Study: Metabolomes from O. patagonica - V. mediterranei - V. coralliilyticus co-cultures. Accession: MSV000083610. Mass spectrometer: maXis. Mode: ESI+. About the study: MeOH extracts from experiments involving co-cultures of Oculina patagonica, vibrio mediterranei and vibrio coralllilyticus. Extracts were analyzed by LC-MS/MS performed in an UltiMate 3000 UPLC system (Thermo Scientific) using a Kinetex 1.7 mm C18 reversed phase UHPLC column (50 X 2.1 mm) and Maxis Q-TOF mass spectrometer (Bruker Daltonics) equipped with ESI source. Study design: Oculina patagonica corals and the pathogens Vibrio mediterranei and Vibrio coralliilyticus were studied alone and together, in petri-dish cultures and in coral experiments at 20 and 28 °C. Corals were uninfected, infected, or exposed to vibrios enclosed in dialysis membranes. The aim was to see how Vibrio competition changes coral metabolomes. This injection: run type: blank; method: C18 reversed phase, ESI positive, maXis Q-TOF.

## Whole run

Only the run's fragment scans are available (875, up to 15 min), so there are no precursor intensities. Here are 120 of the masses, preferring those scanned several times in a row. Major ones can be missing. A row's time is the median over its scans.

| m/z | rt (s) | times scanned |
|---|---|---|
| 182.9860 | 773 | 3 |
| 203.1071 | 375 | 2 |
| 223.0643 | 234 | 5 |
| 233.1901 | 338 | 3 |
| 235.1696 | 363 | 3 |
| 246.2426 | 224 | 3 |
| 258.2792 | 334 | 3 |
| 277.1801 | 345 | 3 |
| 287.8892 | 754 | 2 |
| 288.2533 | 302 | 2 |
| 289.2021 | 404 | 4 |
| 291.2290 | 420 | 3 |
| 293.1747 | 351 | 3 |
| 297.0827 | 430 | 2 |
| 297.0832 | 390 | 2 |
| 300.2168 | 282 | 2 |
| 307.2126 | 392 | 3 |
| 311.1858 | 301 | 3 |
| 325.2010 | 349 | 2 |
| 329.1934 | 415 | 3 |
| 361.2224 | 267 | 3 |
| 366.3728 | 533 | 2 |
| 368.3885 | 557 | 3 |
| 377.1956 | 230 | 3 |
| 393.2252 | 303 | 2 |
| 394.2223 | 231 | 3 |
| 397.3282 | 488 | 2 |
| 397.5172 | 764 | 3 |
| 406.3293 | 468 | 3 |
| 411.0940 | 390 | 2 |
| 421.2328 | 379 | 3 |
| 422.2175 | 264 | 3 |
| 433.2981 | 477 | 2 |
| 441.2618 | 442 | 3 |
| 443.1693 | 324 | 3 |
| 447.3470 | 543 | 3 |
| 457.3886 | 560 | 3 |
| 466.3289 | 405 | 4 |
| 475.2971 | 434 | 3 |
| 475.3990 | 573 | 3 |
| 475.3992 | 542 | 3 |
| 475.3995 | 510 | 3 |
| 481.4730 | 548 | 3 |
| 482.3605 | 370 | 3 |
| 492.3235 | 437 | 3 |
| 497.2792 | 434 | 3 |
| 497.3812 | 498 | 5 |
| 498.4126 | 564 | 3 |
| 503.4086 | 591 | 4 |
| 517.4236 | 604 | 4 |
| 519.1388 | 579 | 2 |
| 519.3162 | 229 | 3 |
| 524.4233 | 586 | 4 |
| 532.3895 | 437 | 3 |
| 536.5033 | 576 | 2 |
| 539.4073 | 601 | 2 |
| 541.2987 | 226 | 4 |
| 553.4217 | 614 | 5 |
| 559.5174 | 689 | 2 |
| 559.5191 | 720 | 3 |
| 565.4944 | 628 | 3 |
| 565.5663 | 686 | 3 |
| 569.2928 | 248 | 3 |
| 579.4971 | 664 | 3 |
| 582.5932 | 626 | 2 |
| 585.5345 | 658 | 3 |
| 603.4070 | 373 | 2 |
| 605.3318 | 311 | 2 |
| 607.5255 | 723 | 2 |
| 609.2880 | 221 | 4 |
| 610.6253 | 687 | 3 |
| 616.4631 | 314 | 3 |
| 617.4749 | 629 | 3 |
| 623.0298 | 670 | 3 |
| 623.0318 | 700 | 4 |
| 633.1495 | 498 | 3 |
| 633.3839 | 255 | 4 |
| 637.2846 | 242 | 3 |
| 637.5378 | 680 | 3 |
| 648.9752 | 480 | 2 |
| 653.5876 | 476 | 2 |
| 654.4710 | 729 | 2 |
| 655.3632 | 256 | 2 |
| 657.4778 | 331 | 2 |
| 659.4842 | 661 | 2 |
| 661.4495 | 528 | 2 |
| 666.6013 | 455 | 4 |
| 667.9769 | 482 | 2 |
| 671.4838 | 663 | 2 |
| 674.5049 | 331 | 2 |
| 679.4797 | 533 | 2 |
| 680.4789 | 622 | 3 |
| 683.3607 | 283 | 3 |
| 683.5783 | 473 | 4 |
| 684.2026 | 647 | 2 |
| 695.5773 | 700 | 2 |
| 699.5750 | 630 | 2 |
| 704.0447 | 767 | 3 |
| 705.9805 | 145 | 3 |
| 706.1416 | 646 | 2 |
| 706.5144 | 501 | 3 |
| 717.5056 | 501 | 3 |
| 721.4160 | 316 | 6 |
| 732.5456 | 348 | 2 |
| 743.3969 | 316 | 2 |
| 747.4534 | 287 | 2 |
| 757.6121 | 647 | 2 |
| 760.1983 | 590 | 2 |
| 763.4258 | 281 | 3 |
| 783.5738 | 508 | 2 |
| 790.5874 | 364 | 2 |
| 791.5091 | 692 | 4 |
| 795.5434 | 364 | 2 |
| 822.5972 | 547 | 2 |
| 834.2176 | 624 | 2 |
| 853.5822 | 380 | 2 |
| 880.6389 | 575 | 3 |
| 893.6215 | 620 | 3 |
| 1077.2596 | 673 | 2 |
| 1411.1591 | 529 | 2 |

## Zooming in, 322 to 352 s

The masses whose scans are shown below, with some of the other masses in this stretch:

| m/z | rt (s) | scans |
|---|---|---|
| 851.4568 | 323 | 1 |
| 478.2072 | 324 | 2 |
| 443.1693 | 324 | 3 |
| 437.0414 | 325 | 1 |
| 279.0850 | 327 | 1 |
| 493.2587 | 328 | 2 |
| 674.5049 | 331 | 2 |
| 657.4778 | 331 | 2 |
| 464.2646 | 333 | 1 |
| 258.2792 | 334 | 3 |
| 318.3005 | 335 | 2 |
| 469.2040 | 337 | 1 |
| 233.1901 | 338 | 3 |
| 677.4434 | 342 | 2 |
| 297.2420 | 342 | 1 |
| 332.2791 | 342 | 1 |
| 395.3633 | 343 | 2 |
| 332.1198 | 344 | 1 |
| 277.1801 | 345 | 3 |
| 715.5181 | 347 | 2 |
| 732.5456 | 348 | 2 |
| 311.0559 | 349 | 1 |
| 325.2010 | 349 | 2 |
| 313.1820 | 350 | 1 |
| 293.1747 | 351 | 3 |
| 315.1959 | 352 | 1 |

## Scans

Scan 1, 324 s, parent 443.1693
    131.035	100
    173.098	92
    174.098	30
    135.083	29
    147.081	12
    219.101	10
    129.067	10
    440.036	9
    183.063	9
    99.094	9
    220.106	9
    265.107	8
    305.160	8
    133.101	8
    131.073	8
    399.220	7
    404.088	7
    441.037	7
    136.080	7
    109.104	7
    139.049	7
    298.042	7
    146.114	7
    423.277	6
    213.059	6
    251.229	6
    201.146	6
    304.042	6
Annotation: Ion formula probably C24H27O8+. (p = 0.54).
Peaks:
  m/z 265.107 C14H17O5+
  m/z 219.101 C13H15O3+
  m/z 213.059 C6H13O8+
  m/z 173.098 C12H13O+
  m/z 147.081 C10H11O+
  m/z 133.101 C10H13+
  m/z 131.035 C5H7O4+

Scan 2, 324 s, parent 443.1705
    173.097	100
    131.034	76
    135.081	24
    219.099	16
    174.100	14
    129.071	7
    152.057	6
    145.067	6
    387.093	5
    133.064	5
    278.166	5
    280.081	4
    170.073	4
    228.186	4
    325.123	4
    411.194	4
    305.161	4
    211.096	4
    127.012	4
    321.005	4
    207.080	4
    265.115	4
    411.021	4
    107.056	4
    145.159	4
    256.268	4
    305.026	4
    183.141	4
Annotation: Ion formula probably C24H27O8+. (p = 0.54).
Peaks:
  m/z 325.123 C23H17O2+
  m/z 211.096 C11H15O4+
  m/z 173.097 C12H13O+
  m/z 135.081 C9H11O+
  m/z 133.064 C9H9O+
  m/z 131.034 C5H7O4+
  m/z 129.071 C10H9+

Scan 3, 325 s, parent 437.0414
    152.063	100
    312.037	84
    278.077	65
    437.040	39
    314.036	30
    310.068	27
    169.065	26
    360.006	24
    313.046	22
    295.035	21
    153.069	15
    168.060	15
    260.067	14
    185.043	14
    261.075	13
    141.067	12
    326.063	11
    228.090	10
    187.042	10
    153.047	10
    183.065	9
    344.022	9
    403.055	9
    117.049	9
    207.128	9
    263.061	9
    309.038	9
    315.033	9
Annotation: Candidate ion formulas, none certain: C19H12F3N2O5S+, score 0.50.

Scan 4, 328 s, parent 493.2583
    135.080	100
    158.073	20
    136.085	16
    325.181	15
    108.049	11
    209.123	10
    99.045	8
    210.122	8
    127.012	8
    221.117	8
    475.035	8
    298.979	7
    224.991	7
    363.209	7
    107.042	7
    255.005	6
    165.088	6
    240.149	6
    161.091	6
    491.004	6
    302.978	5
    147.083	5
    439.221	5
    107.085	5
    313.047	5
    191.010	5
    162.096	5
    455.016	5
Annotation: By mass alone: 161.091 C6H13N2O3+, 99.045 C5H7O2+.

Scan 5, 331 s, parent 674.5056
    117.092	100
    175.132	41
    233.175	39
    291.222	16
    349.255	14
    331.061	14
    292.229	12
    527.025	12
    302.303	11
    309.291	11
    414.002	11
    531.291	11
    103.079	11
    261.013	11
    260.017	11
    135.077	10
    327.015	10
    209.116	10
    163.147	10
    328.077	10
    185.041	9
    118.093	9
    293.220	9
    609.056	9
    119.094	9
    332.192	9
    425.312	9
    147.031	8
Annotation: By mass alone: 117.092 C6H13O2+.

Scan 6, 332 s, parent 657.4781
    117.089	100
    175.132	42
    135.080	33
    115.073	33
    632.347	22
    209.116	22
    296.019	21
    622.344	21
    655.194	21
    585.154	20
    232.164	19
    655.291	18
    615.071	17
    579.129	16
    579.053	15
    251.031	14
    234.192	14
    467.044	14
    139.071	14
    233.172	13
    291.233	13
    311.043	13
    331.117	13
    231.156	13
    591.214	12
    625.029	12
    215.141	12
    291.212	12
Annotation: Ion formula probably C33H69O12+. The call may need more than this one scan. Much of the strong signal is not assigned to this ion.

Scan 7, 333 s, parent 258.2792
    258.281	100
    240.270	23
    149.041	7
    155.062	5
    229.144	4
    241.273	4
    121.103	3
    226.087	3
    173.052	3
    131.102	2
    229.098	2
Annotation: Ion formula C16H36NO+; adduct and structure open.

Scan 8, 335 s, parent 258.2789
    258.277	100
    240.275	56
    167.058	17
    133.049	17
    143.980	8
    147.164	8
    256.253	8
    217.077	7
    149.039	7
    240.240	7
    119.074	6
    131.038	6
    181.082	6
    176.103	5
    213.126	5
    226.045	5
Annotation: Ion formula C16H36NO+; adduct and structure open. This scan alone may not settle the call.

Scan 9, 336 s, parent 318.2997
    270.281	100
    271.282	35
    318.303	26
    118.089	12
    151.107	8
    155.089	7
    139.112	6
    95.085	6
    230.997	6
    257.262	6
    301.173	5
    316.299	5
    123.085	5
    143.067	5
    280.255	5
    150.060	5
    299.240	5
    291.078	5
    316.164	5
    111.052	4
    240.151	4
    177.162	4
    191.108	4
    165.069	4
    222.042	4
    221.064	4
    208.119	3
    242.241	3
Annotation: Ion formula C18H40NO3+; adduct and structure open. (p = 0.94).
Peaks:
  m/z 270.281 C17H36NO+ (loss of CH4O2)
  m/z 139.112 C9H15O+
  m/z 95.085 C7H11+

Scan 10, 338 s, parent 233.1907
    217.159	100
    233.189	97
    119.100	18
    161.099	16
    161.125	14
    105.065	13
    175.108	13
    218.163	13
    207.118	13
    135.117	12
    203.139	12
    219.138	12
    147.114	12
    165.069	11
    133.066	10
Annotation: Ion formula probably C16H25O+. The call may need more than this one scan.

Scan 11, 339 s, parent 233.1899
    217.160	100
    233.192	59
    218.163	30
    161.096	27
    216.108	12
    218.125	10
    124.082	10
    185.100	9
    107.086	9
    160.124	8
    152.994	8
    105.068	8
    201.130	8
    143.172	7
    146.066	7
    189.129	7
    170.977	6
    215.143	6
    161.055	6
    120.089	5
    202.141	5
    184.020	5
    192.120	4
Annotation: Ion formula probably C16H25O+. (p = 0.55).
Peaks:
  m/z 233.192 C16H25O+ precursor
  m/z 217.160 C15H21O+ (loss of CH4)
  m/z 161.096 C11H13O+ (loss of C5H12)
  m/z 107.086 C8H11+

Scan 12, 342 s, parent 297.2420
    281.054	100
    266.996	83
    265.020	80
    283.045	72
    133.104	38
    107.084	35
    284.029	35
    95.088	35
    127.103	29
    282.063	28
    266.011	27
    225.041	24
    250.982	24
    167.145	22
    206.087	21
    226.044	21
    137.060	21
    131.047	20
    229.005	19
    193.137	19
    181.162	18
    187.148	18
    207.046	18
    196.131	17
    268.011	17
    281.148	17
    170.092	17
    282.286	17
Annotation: Ion formula probably C18H33O3+. Much of the strong signal is not assigned to this ion.

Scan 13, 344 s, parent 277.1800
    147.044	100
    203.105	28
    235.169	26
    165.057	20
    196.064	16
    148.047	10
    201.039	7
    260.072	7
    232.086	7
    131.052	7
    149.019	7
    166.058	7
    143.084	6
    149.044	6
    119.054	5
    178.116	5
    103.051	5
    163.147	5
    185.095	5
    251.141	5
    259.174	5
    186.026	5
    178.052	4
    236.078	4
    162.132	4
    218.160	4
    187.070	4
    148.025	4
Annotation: Ion C17H25O3+, likely [M+H]+ of C17H24O3; structure open. (p = 0.86). Class: Cinnamic acids and derivatives.
Peaks:
  m/z 235.169 C15H23O2+ (loss of C2H2O)
  m/z 203.105 C13H15O2+ (loss of C4H10O)
  m/z 147.044 C9H7O2+

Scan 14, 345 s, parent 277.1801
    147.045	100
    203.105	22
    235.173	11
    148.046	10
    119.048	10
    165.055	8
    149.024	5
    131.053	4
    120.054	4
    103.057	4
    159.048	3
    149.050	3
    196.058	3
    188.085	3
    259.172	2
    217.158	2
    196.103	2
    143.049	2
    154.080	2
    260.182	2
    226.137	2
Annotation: Ion C17H25O3+, likely [M+H]+ of C17H24O3; structure open. (p = 0.95). Class: Cinnamic acids and derivatives.
Candidates for C17H24O3 [M+H]+, with the chance of each:
  48% 3,5-Di-tert-butyl-4-hydroxycinnamic acid, (E)-, CC(C)(C)c1cc(C=CC(=O)O)cc(C(C)(C)C)c1O
  6% butyl 3-(4-butoxyphenyl)prop-2-enoate, CCCCOC(=O)C=Cc1ccc(OCCCC)cc1
  46% other
Peaks:
  m/z 203.105 C13H15O2+ (loss of C4H10O)
  m/z 165.055 C9H9O3+
  m/z 149.024 C8H5O3+
  m/z 147.045 C9H7O2+
  m/z 119.048 C8H7O+

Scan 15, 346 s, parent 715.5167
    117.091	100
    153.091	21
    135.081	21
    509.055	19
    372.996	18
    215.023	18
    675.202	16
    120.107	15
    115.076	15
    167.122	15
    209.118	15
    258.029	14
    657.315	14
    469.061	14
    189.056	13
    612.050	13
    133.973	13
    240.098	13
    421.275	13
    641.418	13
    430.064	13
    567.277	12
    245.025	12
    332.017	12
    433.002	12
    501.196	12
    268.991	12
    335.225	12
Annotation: Ion formula probably C36H75O13+. This scan alone may not settle the call.

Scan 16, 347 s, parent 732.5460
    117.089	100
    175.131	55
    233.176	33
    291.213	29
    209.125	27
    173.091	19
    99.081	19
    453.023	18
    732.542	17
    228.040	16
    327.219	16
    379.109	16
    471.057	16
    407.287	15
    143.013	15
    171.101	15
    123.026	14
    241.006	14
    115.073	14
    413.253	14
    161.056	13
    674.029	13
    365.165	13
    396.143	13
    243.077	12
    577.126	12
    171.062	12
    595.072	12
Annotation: Ion formula probably C36H78NO13+. This ion alone may not settle the call. Much of the strong signal is not assigned to this ion.

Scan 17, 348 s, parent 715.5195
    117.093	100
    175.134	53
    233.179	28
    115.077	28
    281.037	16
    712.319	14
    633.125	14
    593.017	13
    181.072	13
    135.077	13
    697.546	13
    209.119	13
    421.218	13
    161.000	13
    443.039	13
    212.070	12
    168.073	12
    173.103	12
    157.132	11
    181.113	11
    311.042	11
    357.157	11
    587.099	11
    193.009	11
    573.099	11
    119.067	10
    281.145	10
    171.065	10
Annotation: Ion formula probably C36H75O13+. Much of the strong signal is not assigned to this ion.

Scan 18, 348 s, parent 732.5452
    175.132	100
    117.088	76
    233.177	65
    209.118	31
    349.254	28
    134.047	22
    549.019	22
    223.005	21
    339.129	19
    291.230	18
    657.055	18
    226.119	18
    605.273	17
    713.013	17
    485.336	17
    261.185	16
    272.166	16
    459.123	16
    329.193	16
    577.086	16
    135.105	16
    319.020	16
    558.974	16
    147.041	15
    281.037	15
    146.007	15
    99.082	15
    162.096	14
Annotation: Ion formula probably C36H78NO13+.

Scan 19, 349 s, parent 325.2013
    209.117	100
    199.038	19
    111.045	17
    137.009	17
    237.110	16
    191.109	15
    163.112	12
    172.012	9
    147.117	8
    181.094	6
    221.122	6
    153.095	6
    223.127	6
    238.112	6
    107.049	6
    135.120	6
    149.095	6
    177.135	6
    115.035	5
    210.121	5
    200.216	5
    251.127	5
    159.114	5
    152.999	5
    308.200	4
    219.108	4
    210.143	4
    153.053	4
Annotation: Ion formula probably C18H29O5+. (p = 0.70).
Peaks:
  m/z 251.127 C14H19O4+ (loss of C4H10O)
  m/z 237.110 C13H17O4+ (loss of C5H12O)
  m/z 209.117 C12H17O3+
  m/z 163.112 C11H15O+
  m/z 147.117 C11H15+
  m/z 111.045 C6H7O2+
  m/z 107.049 C7H7O+

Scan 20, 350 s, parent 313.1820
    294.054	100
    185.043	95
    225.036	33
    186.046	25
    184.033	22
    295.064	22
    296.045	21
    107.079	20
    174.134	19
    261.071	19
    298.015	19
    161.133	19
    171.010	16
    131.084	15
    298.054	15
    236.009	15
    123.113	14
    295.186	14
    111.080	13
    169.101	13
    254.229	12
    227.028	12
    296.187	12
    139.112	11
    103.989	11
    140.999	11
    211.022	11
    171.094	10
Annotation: By mass alone: 174.134 C6H16N5O+, 161.133 C12H17+.

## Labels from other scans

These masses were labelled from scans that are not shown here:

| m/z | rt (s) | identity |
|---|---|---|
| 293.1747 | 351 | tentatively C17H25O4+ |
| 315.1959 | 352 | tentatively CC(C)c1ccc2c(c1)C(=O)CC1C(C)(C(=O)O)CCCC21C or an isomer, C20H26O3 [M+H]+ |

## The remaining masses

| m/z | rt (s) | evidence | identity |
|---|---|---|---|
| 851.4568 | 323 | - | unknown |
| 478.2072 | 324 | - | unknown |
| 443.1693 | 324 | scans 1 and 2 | tentatively C24H27O8+ |
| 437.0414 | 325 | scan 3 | unknown |
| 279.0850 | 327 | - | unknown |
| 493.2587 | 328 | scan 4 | unknown |
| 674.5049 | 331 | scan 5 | unknown |
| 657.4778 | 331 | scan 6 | tentatively C33H69O12+ (the spectrum may be mixed) |
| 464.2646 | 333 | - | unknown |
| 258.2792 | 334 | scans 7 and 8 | probably C16H36NO+ |
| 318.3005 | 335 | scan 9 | C18H40NO3+ |
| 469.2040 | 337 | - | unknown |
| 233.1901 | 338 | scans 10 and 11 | tentatively C16H25O+ |
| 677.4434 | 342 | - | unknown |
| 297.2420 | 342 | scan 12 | tentatively C18H33O3+ (the spectrum may be mixed) |
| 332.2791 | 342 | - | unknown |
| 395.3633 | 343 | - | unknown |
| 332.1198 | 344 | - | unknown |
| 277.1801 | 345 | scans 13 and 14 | probably C17H24O3 [M+H]+ |
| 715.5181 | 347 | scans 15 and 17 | tentatively C36H75O13+ |
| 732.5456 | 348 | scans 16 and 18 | tentatively C36H78NO13+ (the spectrum may be mixed) |
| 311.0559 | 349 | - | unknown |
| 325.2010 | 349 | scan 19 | tentatively C18H29O5+ |
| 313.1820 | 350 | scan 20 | unknown |